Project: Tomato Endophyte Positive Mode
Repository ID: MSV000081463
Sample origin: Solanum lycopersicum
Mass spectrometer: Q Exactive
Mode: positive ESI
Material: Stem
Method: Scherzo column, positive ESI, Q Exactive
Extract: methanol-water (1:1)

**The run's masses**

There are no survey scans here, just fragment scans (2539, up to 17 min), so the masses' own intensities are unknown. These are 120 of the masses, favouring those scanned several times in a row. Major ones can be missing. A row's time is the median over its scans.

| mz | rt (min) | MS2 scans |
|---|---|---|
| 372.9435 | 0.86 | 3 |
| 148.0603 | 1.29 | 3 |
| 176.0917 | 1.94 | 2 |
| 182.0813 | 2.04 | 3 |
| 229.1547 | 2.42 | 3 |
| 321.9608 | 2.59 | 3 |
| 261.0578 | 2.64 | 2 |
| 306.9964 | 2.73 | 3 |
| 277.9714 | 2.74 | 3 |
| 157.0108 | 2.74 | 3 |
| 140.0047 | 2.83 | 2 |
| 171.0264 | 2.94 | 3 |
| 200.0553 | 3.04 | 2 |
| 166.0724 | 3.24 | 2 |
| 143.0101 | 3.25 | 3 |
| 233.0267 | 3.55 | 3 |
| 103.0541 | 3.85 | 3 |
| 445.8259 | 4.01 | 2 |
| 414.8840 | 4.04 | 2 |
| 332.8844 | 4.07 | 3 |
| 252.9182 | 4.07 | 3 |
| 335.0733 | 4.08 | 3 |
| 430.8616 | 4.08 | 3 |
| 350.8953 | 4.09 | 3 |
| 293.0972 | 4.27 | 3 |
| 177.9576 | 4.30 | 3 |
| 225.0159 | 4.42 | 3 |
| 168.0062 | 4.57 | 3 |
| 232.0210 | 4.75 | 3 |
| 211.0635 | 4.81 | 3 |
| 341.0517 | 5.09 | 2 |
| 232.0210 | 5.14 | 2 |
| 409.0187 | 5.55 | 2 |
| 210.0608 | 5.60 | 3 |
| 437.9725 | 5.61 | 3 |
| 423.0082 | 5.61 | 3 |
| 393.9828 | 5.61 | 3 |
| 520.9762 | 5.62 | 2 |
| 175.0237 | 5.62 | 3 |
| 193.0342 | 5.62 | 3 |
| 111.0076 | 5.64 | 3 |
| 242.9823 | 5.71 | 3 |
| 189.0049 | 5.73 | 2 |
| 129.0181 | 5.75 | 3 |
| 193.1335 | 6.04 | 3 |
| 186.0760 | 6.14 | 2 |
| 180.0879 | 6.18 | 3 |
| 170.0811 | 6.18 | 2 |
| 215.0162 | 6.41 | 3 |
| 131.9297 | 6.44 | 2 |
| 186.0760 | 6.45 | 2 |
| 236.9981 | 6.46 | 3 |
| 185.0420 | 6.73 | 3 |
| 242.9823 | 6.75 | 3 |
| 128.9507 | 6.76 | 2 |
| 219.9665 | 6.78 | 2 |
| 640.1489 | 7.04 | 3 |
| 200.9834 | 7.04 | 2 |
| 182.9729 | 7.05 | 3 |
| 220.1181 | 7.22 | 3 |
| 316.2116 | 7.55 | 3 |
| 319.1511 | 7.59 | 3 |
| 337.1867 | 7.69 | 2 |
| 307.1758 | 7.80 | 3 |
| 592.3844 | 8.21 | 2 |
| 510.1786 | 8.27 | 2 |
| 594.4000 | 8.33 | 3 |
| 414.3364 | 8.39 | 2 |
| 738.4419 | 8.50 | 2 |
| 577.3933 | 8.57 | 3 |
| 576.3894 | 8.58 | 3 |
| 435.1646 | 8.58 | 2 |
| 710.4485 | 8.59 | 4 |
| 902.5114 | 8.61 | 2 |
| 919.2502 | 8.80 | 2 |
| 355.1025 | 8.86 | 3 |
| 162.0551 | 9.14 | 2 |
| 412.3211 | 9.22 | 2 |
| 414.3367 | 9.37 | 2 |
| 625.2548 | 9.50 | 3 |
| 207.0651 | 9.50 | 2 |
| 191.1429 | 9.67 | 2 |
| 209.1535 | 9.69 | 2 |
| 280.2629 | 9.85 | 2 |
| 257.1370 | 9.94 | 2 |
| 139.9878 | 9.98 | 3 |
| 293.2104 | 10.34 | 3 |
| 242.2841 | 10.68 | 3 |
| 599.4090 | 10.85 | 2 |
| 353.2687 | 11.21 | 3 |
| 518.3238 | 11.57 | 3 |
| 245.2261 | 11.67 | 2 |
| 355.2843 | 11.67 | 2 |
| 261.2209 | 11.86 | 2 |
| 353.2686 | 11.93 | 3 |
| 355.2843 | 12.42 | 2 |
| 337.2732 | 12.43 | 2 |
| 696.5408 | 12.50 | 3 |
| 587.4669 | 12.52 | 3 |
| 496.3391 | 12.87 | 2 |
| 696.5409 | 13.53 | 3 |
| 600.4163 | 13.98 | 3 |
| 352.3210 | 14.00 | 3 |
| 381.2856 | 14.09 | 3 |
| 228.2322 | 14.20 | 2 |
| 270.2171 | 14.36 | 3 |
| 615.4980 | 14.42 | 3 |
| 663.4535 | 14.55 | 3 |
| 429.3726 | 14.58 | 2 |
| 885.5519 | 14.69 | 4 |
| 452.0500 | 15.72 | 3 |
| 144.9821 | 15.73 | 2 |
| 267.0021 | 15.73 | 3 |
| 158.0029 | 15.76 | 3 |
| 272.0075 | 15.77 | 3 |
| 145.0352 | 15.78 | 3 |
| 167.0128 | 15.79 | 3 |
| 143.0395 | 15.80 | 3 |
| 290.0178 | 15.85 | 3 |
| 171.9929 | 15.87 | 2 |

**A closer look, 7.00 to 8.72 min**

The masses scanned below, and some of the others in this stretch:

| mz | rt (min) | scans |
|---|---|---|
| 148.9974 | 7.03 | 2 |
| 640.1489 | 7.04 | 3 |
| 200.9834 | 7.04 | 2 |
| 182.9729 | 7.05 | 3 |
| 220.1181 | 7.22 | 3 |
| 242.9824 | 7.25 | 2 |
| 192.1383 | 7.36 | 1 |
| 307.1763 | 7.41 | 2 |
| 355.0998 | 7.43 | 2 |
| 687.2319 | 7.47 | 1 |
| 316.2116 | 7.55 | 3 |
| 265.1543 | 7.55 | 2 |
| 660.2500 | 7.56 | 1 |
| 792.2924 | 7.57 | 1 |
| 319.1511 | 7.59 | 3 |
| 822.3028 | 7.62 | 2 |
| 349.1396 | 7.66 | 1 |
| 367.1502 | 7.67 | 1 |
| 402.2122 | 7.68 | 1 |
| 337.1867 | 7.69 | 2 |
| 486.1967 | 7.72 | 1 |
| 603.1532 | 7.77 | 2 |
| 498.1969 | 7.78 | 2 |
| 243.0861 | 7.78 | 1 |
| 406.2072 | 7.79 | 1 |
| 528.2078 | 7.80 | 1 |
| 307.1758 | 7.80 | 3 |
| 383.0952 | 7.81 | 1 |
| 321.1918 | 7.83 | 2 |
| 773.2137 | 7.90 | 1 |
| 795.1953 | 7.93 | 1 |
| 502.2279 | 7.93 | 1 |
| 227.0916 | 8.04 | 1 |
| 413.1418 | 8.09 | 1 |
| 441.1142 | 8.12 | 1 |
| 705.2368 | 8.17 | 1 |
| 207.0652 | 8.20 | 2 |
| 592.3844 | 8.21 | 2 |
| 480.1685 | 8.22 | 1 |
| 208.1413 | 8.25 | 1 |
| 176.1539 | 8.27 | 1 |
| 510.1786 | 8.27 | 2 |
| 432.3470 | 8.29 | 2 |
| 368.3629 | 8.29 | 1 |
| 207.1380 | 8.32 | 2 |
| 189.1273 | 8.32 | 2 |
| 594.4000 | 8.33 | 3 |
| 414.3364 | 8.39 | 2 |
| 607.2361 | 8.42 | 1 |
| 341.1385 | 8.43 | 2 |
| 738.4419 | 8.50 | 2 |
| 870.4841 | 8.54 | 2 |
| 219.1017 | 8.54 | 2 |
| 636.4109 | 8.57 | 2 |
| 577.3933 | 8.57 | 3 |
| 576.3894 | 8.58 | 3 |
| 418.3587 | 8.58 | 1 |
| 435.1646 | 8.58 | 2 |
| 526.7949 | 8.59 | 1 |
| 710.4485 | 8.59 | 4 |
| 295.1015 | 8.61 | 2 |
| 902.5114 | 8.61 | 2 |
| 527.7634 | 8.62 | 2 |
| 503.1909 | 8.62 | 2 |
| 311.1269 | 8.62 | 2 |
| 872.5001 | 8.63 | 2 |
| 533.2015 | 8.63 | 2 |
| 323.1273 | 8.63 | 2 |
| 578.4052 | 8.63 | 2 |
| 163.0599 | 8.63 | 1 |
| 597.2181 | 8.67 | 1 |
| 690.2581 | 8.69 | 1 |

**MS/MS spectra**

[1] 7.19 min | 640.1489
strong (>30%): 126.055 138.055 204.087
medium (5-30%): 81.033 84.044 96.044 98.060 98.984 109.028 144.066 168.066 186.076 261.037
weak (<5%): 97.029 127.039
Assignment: Ion formula C20H35NO20P+; adduct and structure open. Estimated probability 0.98. Class: Organooxygen compounds.
Annotated peaks:
261.037 C6H14O9P+
204.087 C8H14NO5+
186.076 C8H12NO4+
168.066 C8H10NO3+
144.066 C6H10NO3+
138.055 C7H8NO2+
126.055 C6H8NO2+
109.028 C6H5O2+
98.984 H4O4P+
98.060 C5H8NO+
96.044 C5H6NO+
84.044 C4H6NO+
81.033 C5H5O+

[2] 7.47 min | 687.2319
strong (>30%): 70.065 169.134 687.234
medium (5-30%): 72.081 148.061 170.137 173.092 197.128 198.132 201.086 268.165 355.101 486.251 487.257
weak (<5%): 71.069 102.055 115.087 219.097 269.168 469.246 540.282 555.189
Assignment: By mass alone: 173.092 C7H13N2O3+, 169.134 C9H17N2O+, 148.061 C5H10NO4+, 72.081 C4H10N+, 70.065 C4H8N+. Often a marker: 70.065 (proline immonium); isomers are possible. Formula: undetermined. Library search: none.

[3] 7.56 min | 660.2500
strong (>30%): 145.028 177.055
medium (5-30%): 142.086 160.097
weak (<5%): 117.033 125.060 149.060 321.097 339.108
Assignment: Tentative composition C29H42NO16+. Estimated probability 0.84.
Annotated peaks:
321.097 C16H17O7+
177.055 C10H9O3+
160.097 C7H14NO3+
145.028 C9H5O2+
142.086 C7H12NO2+
125.060 C7H9O2+
117.033 C8H5O+

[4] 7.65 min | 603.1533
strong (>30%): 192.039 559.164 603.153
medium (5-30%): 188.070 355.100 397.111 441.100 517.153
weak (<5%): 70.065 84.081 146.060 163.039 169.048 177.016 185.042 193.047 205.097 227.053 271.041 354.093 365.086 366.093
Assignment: Mass differences fit CO2 to 559.164, C3H2O3 to 517.153, C6H10O5 to 441.100. By mass alone: 70.065 C4H8N+. Formula: undetermined. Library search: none.

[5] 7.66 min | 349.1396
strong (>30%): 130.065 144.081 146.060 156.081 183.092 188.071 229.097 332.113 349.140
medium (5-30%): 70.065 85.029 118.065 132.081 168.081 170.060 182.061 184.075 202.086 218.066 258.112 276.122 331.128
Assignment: Ion formula C17H21N2O6+; adduct and structure open. Estimated probability 1.00.
Annotated peaks:
349.140 precursor
332.113 C17H18NO6+ (loss of NH3)
331.128 C17H19N2O5+ (loss of H2O)
276.122 C15H18NO4+ (loss of C2H3NO2)
258.112 C15H16NO3+ (loss of C2H5NO3)
229.097 C13H13N2O2+ (loss of C4H8O4)
218.066 C8H12NO6+ (loss of C9H9N)
202.086 C12H12NO2+ (loss of C5H9NO4)
188.071 C11H10NO2+ (loss of C6H11NO4)
184.075 C12H10NO+ (loss of C5H11NO5)
183.092 C12H11N2+ (loss of C5H10O6)
182.061 C12H8NO+ (loss of C5H13NO5)
170.060 C11H8NO+ (loss of C6H13NO5)
168.081 C12H10N+ (loss of C5H11NO6)
156.081 C11H10N+ (loss of C6H11NO6)
146.060 C9H8NO+
144.081 C10H10N+
132.081 C9H10N+
130.065 C9H8N+
118.065 C8H8N+
85.029 C4H5O2+
70.065 C4H8N+

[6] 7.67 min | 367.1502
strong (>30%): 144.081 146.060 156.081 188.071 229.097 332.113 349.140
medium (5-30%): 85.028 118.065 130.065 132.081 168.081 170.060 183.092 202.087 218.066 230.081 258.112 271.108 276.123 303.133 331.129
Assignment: [M+H]+ of C17H22N2O7. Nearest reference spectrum 1-beta-D-Glucopyranosyl-L-tryptophan, NC(Cc1cn(C2OC(CO)C(O)C(O)C2O)c2ccccc12)C(=O)O; the fit is partial, so an isomer is as likely.
Annotated peaks:
332.113 C17H18NO6+ (loss of H2O + NH3)
303.133 C16H19N2O4+ (loss of CH2O2 + H2O)
276.123 C15H18NO4+ (loss of C2H5NO3)
258.112 C15H16NO3+ (loss of C2H7NO4)
230.081 C13H12NO3+ (loss of C4H11NO4)
229.097 C13H13N2O2+ (loss of C4H10O5)
218.066 C8H12NO6+ (loss of C9H11NO)
202.087 C12H12NO2+ (loss of C5H11NO5)
188.071 C11H10NO2+ (loss of C6H13NO5)
183.092 C12H11N2+ (loss of C5H12O7)
170.060 C11H8NO+ (loss of C6H15NO6)
168.081 C12H10N+ (loss of C5H13NO7)
156.081 C11H10N+
146.060 C9H8NO+
144.081 C10H10N+
132.081 C9H10N+
130.065 C9H8N+
118.065 C8H8N+
85.028 C4H5O2+

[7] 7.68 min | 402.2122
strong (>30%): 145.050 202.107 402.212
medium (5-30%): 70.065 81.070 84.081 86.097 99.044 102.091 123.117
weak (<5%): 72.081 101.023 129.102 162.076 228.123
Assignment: C19H32NO8+; most likely C19H31NO8 as [M+H]+. No structure assigned. Estimated probability 0.96.
Possible structures for C19H31NO8 [M+H]+ (probability):
CC1(C)CC(OC(=O)CCC(=O)O)CC(C)(C)N1CCOC(=O)CCC(=O)O (in silico) 22%
not listed 78%
Annotated peaks:
402.212 precursor
202.107 C9H16NO4+
145.050 C6H9O4+
123.117 C9H15+
102.091 C5H12NO+
101.023 C4H5O3+
99.044 C5H7O2+
86.097 C5H12N+
84.081 C5H10N+
81.070 C6H9+
70.065 C4H8N+

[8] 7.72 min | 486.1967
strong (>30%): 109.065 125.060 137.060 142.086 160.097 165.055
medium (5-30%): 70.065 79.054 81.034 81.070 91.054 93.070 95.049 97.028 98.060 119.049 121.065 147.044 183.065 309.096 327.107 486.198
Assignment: Ion formula C22H32NO11+; adduct and structure open. Estimated probability 0.95.
Annotated peaks:
486.198 precursor
327.107 C15H19O8+ (loss of C7H13NO3)
309.096 C15H17O7+ (loss of C7H15NO4)
183.065 C9H11O4+
165.055 C9H9O3+
160.097 C7H14NO3+
147.044 C9H7O2+
142.086 C7H12NO2+
137.060 C8H9O2+
125.060 C7H9O2+
121.065 C8H9O+
119.049 C8H7O+
109.065 C7H9O+
98.060 C5H8NO+
97.028 C5H5O2+
95.049 C6H7O+
93.070 C7H9+
91.054 C7H7+
81.070 C6H9+
81.034 C5H5O+
79.054 C6H7+
70.065 C4H8N+

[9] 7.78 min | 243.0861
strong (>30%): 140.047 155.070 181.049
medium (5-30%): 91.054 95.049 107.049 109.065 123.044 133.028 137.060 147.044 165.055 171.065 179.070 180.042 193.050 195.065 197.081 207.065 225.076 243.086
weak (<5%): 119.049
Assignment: C11H15O6+; most likely C11H14O6 as [M+H]+. No structure assigned. Estimated probability 0.99. Class: Organooxygen compounds.
Possible structures for C11H14O6 [M+H]+ (probability):
2,3-dihydroxy-1-(4-hydroxy-3,5-dimethoxyphenyl)propan-1-one, COc1cc(C(=O)C(O)CO)cc(OC)c1O 48%
methyl 2-hydroxy-2-(4-hydroxy-3,5-dimethoxyphenyl)acetate, COC(=O)C(O)c1cc(OC)c(O)c(OC)c1 4%
not listed 48%
Annotated peaks:
243.086 precursor
225.076 C11H13O5+ (loss of H2O)
207.065 C11H11O4+ (loss of 2 H2O)
197.081 C10H13O4+ (loss of CH2O2)
195.065 C10H11O4+ (loss of CH4O2)
193.050 C10H9O4+
181.049 C9H9O4+ (loss of C2H6O2)
180.042 C9H8O4+•
179.070 C10H11O3+ (loss of CH2O2 + H2O)
171.065 C8H11O4+ (loss of C3H4O2)
165.055 C9H9O3+ (loss of C2H6O3)
155.070 C8H11O3+ (loss of C3H4O3)
147.044 C9H7O2+
140.047 C7H8O3+•
137.060 C8H9O2+ (loss of C3H6O4)
133.028 C8H5O2+
123.044 C7H7O2+ (loss of C4H8O4)
119.049 C8H7O+ (loss of C3H8O5)
109.065 C7H9O+ (loss of C4H6O5)
107.049 C7H7O+ (loss of C4H8O5)
95.049 C6H7O+ (loss of C5H8O5)
91.054 C7H7+ (loss of C4H8O6)

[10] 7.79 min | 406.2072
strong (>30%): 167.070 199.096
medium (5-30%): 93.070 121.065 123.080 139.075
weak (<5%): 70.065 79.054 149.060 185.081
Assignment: Tentative formulas, best first: C18H32NO9+ 0.88; C19H36NO4S2+ 0.10. If right, neutral C18H28O9, [M+NH4]+. Under C18H32NO9+: peaks explained: 199.096 C10H15O4+, 167.070 C9H11O3+, 149.060 C9H9O2+, 139.075 C8H11O2+, 123.080 C8H11O+, 121.065 C8H9O+, 93.070 C7H9+. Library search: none.

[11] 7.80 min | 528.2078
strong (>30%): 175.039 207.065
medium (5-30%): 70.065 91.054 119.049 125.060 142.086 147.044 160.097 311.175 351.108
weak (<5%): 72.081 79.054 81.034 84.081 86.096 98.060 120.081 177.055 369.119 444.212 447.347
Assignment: Ion formula C24H34NO12+; adduct and structure open. Estimated probability 0.94.
Annotated peaks:
369.119 C17H21O9+ (loss of C7H13NO3)
351.108 C17H19O8+ (loss of C7H15NO4)
207.065 C11H11O4+
175.039 C10H7O3+
160.097 C7H14NO3+
147.044 C9H7O2+
142.086 C7H12NO2+
125.060 C7H9O2+
119.049 C8H7O+
91.054 C7H7+
86.096 C5H12N+
79.054 C6H7+
72.081 C4H10N+
70.065 C4H8N+

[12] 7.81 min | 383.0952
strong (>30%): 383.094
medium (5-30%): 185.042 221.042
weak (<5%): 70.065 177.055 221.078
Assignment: C15H20NaO10+; most likely C15H20O10 as [M+Na]+. No structure assigned. Estimated probability 0.99.
Possible structures for C15H20O10 [M+Na]+ (probability):
Benzoic acid + 1O, 2MeO, O-Hex, COc1cc(C(=O)OC2OC(CO)C(O)C(O)C2O)cc(OC)c1O 7%
Glucosyringic acid, COc1cc(C(=O)O)cc(OC)c1OC1OC(CO)C(O)C(O)C1O 7%
not listed 86%
Annotated peaks:
383.094 precursor
221.078 C10H14NaO4+ (loss of C5H6O6)
221.042 C9H10NaO5+ (loss of C6H10O5)
185.042 C6H10NaO5+ (loss of C9H10O5)

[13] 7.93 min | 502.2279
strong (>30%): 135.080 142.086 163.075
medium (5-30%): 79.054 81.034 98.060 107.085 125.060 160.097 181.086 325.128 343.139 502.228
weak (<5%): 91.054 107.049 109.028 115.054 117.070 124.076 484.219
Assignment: Tentative composition C23H36NO11+. Estimated probability 0.66.
Annotated peaks:
502.228 precursor
343.139 C16H23O8+ (loss of C7H13NO3)
325.128 C16H21O7+ (loss of C7H15NO4)
181.086 C10H13O3+
163.075 C10H11O2+
160.097 C7H14NO3+
142.086 C7H12NO2+
135.080 C9H11O+
125.060 C7H9O2+
107.085 C8H11+
98.060 C5H8NO+
81.034 C5H5O+
79.054 C6H7+

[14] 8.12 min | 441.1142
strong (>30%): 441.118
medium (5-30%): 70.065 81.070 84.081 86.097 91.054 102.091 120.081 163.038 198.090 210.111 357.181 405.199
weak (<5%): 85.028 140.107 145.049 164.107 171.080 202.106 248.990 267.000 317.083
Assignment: By mass alone: 164.107 C10H14NO+, 140.107 C8H14NO+, 120.081 C8H10N+, 91.054 C7H7+, 86.097 C5H12N+, 85.028 C4H5O2+, 84.081 C5H10N+, 81.070 C6H9+, 70.065 C4H8N+. Often a marker: 120.081 (phenylalanine immonium), 91.054 (benzyl or tropylium), 86.097 (leucine or isoleucine immonium); isomers are possible. Formula: undetermined. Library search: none.

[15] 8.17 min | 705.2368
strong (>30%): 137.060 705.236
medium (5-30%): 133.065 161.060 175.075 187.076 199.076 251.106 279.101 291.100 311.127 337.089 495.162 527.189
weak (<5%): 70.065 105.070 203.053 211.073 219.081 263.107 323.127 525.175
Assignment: Tentatively COc1cc(C2Oc3c(OC)cc(C=CCOC4OC(CO)C(O)C(O)C4O)cc3C2CO)ccc1OC1OC(CO)C(O)C(O)C1O or a related isomer (C32H42O16, [M+Na]+). Estimated probability 0.52. Class: 2-arylbenzofuran flavonoids.
Possible structures for C32H42O16 [M+Na]+ (probability):
COc1cc(C2Oc3c(OC)cc(C=CCOC4OC(CO)C(O)C(O)C4O)cc3C2CO)ccc1OC1OC(CO)C(O)C(O)C1O 18%
COc1ccc(C2Oc3c(OC)cc(C=CCOC4OC(CO)C(O)C(O)C4O)cc3C2CO)cc1OC1OC(CO)C(O)C(O)C1O 5%
COc1cc(C2Oc3c(OC)cc(C=CCOC4OC(CO)C(O)C(O)C4O)cc3C2COC2OC(CO)C(O)C(O)C2O)ccc1O (in silico) 3%
not listed 74%
Annotated peaks:
705.236 precursor
525.175 C26H30NaO10+ (loss of C6H12O6)
495.162 C25H28NaO9+
337.089 C14H18NaO8+
311.127 C19H19O4+
279.101 C18H15O3+
263.107 C18H15O2+
251.106 C17H15O2+
219.081 C16H11O+
211.073 C12H12NaO2+
203.053 C6H12NaO6+
199.076 C13H11O2+
187.076 C12H11O2+
175.075 C11H11O2+
161.060 C10H9O2+
137.060 C8H9O2+
133.065 C9H9O+
105.070 C8H9+

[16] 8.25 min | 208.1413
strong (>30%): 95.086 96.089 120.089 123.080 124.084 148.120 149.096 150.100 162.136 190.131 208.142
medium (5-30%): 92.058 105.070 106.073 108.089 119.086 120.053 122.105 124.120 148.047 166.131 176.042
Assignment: Ion formula C13H19O2+; adduct and structure open. What was isolated is the M+1 isotope of that ion.

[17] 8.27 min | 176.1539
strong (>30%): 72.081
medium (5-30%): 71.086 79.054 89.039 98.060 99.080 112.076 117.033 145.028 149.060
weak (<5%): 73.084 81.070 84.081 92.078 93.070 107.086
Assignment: Formula: undetermined. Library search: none.

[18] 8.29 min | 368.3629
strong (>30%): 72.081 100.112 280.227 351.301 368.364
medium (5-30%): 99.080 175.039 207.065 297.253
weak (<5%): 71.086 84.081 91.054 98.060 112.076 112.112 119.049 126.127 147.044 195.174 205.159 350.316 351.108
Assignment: Tentative composition C22H46N3O+. This scan alone may not settle the call.

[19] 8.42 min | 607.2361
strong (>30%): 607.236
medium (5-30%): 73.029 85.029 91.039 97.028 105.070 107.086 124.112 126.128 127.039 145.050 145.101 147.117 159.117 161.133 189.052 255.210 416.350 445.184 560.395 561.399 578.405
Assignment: Mass differences fit C6H10O5 to 445.184. By mass alone: 161.133 C12H17+, 159.117 C12H15+, 147.117 C11H15+, 145.101 C11H13+, 145.050 C6H9O4+, 127.039 C6H7O3+, 126.128 C8H16N+, 124.112 C8H14N+, 107.086 C8H11+, 105.070 C8H9+, 97.028 C5H5O2+, 91.039 C3H7O3+, 85.029 C4H5O2+, 73.029 C3H5O2+. Formula: undetermined. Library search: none.

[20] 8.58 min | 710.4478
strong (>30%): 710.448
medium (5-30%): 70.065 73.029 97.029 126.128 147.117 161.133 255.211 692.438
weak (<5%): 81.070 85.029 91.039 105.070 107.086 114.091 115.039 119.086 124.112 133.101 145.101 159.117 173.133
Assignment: Tentatively CC1CCC2(NC1)OC1CC3C4CCC5CC(OC6OC(CO)C(OC7OCC(O)C(O)C7O)C(O)C6O)CCC5(C)C4CCC3(C)C1C2C or a related isomer (C38H63NO11, [M+H]+). Estimated probability 0.51. Class: Steroids and steroid derivatives.
Possible structures for C38H63NO11 [M+H]+ (probability):
CC1CCC2(NC1)OC1CC3C4CCC5CC(OC6OC(CO)C(OC7OCC(O)C(O)C7O)C(O)C6O)CCC5(C)C4CCC3(C)C1C2C 33%
CC1CCC2(NC1)OC1CC3C4CCC5CC(OC6OC(CO)C(O)C(OC7OCC(O)C(O)C7O)C6O)CCC5(C)C4CCC3(C)C1C2C 4%
CC1CCC2(NC1)OC1CC3C4CCC5CC(OC6OC(COC7OCC(O)C(O)C7O)C(O)C(O)C6O)CCC5(C)C4CCC3(C)C1C2C 3%
not listed 60%
Annotated peaks:
710.448 precursor
692.438 C38H62NO10+ (loss of H2O)
255.211 C19H27+
173.133 C13H17+
161.133 C12H17+
159.117 C12H15+
147.117 C11H15+
145.101 C11H13+
133.101 C10H13+
126.128 C8H16N+
124.112 C8H14N+
119.086 C9H11+
115.039 C5H7O3+
114.091 C6H12NO+
107.086 C8H11+
105.070 C8H9+
97.029 C5H5O2+
91.039 C3H7O3+
85.029 C4H5O2+
81.070 C6H9+
73.029 C3H5O2+
70.065 C4H8N+

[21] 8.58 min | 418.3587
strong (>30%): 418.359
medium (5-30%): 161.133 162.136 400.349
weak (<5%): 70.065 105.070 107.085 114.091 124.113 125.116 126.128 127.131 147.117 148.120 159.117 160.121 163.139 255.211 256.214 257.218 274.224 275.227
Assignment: Mass differences fit H2O to 400.349. By mass alone: 161.133 C12H17+, 159.117 C12H15+, 147.117 C11H15+, 126.128 C8H16N+, 124.113 C8H14N+, 114.091 C6H12NO+, 107.085 C8H11+, 105.070 C8H9+, 70.065 C4H8N+. Often a marker: 70.065 (proline immonium); isomers are possible. Formula: undetermined. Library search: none.

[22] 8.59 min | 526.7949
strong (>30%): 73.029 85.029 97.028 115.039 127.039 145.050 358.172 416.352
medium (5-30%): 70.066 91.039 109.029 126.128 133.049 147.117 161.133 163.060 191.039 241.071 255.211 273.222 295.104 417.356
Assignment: By mass alone: 161.133 C12H17+, 147.117 C11H15+, 145.050 C6H9O4+, 127.039 C6H7O3+, 126.128 C8H16N+, 115.039 C5H7O3+, 109.029 C6H5O2+, 97.028 C5H5O2+, 91.039 C3H7O3+, 85.029 C4H5O2+, 73.029 C3H5O2+, 70.066 C4H8N+. Formula: undetermined. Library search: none.

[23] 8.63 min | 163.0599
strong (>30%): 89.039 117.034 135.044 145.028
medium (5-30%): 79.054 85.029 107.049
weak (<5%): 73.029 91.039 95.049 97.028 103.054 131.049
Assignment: Tentative composition C6H11O5+. Much of the strong signal is not assigned to this ion.

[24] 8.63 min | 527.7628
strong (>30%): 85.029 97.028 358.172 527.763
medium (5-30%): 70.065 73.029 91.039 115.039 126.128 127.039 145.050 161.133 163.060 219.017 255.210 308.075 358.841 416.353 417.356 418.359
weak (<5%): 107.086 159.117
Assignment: By mass alone: 163.060 C6H11O5+, 161.133 C12H17+, 159.117 C12H15+, 145.050 C6H9O4+, 127.039 C6H7O3+, 126.128 C8H16N+, 115.039 C5H7O3+, 107.086 C8H11+, 97.028 C5H5O2+, 91.039 C3H7O3+, 85.029 C4H5O2+, 73.029 C3H5O2+, 70.065 C4H8N+. Often a marker: 70.065 (proline immonium); isomers are possible. Formula: undetermined. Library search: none.

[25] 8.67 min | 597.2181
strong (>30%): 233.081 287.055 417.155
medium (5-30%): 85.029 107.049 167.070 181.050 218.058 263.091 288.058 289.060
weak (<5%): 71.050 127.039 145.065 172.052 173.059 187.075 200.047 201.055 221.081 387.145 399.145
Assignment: Tentatively COc1cc(C(=O)C2COC(c3cc(OC)c(OC4OC(CO)C(O)C(O)C4O)c(OC)c3)C2CO)cc(OC)c1O or a related isomer (C28H36O14, [M+H]+). Estimated probability 0.51. Class: Lignan glycosides.
Annotated peaks:
417.155 C22H25O8+ (loss of C6H12O6)
287.055 C15H11O6+
263.091 C14H15O5+
233.081 C13H13O4+
187.075 C12H11O2+
181.050 C9H9O4+
167.070 C9H11O3+
127.039 C6H7O3+
107.049 C7H7O+
85.029 C4H5O2+
71.050 C4H7O+

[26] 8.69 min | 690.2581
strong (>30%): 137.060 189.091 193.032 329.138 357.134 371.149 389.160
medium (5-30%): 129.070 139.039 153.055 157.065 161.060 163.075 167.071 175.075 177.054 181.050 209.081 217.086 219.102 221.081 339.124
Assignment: Tentative formulas, best first: C34H44NO12S+ 0.51; C30H44NO17+ 0.24. Under C34H44NO12S+: peaks explained: 389.160 C21H25O7+, 371.149 C21H23O6+, 357.134 C20H21O6+, 339.124 C20H19O5+, 329.138 C19H21O5+, 221.081 C12H13O4+, 219.102 C13H15O3+, 217.086 C13H13O3+, 209.081 C11H13O4+, 193.032 C10H9O2S+, 189.091 C12H13O2+, 181.050 C9H9O4+, 177.054 C10H9O3+, 175.075 C11H11O2+, 167.071 C9H11O3+, 163.075 C10H11O2+, 161.060 C10H9O2+, 157.065 C11H9O+, 153.055 C8H9O3+, 139.039 C7H7O3+, 137.060 C8H9O2+, 129.070 C10H9+. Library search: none.

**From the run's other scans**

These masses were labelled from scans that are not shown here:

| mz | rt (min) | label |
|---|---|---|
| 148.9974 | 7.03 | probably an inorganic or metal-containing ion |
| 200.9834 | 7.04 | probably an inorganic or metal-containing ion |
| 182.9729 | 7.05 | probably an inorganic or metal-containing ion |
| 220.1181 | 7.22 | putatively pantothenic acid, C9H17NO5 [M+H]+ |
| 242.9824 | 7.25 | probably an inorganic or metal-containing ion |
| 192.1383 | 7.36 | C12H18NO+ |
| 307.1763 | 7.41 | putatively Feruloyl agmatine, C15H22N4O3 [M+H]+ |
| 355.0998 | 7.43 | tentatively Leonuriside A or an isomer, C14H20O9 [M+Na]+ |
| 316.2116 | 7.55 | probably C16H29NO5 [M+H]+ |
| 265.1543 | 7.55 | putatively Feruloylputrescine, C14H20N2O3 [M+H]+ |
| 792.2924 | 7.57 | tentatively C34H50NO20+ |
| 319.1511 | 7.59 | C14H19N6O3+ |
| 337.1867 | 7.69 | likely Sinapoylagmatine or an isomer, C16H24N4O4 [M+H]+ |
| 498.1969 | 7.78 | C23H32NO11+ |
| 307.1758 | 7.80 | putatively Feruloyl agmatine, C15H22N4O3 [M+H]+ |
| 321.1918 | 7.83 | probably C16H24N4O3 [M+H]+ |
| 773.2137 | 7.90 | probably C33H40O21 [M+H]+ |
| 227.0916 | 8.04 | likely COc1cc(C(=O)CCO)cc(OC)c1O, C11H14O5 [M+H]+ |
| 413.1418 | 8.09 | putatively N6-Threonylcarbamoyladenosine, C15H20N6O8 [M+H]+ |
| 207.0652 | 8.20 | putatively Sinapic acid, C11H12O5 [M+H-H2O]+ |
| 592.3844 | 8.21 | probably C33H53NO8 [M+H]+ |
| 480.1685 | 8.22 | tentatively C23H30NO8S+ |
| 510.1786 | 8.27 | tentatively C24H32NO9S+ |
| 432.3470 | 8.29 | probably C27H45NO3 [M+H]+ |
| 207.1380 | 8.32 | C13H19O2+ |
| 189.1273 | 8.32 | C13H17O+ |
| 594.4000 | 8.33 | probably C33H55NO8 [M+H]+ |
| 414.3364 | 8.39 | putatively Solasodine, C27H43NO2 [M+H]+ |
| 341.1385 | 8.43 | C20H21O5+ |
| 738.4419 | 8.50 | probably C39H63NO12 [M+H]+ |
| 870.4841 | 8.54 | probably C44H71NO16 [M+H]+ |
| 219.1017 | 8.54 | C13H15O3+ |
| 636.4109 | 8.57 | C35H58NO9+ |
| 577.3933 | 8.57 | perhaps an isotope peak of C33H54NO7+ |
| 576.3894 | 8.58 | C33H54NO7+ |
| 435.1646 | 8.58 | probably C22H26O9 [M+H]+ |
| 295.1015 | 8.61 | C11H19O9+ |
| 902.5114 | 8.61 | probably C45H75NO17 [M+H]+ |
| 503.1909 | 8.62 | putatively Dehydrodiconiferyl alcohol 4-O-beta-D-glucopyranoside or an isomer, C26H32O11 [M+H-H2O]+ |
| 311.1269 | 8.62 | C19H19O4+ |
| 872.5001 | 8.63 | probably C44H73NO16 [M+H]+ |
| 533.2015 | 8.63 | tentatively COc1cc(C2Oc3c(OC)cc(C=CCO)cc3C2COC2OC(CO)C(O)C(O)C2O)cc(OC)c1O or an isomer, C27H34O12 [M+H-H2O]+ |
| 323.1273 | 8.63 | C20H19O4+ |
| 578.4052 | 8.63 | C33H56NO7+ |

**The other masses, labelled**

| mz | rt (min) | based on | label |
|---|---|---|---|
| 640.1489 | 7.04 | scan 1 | C20H35NO20P+ |
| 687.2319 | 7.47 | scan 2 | not assigned |
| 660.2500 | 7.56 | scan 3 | tentatively C29H42NO16+ |
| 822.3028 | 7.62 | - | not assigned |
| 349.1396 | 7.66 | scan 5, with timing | probably [M+H-H2O]+ of the molecule that gives 367.1502 (tentatively 1-beta-D-Glucopyranosyl-L-tryptophan or an isomer) |
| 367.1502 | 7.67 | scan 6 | tentatively 1-beta-D-Glucopyranosyl-L-tryptophan or an isomer, C17H22N2O7 [M+H]+ |
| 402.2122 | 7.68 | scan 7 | probably C19H31NO8 [M+H]+ |
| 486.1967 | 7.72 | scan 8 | C22H32NO11+ |
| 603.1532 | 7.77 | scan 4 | not assigned |
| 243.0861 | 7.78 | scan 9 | probably C11H14O6 [M+H]+ |
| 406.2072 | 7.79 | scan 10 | not assigned |
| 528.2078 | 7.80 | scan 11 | C24H34NO12+ |
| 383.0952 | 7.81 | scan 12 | probably C15H20O10 [M+Na]+ |
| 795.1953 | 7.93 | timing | probably [M+Na]+ of the molecule that gives 773.2137 (C33H40O21) |
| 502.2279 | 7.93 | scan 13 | tentatively C23H36NO11+ |
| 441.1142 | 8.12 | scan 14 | not assigned |
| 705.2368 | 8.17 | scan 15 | tentatively COc1cc(C2Oc3c(OC)cc(C=CCOC4OC(CO)C(O)C(O)C4O)cc3C2CO)ccc1OC1OC(CO)C(O)C(O)C1O or an isomer, C32H42O16 [M+Na]+ |
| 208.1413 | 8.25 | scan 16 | perhaps an isotope peak of C13H19O2+ |
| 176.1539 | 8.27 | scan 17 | not assigned |
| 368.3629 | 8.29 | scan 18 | tentatively C22H46N3O+ |
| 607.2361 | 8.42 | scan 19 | not assigned |
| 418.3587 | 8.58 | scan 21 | not assigned |
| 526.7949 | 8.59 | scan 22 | not assigned |
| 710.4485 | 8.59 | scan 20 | tentatively CC1CCC2(NC1)OC1CC3C4CCC5CC(OC6OC(CO)C(OC7OCC(O)C(O)C7O)C(O)C6O)CCC5(C)C4CCC3(C)C1C2C or an isomer, C38H63NO11 [M+H]+ |
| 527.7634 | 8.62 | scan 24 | not assigned |
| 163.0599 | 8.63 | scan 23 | tentatively C6H11O5+ (the spectrum may be mixed) |
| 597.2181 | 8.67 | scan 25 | tentatively COc1cc(C(=O)C2COC(c3cc(OC)c(OC4OC(CO)C(O)C(O)C4O)c(OC)c3)C2CO)cc(OC)c1O or an isomer, C28H36O14 [M+H]+ |
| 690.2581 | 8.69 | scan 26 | not assigned |

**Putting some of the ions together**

- At 7.67 min, 2 masses probably come from one molecule, tentatively 1-beta-D-Glucopyranosyl-L-tryptophan or an isomer (C17H22N2O7): 367.1502 [M+H]+ and 349.1396 [M+H-H2O]+.
- At 7.90 min, 2 masses probably come from one molecule, C33H40O21: 773.2137 [M+H]+ and 795.1953 [M+Na]+.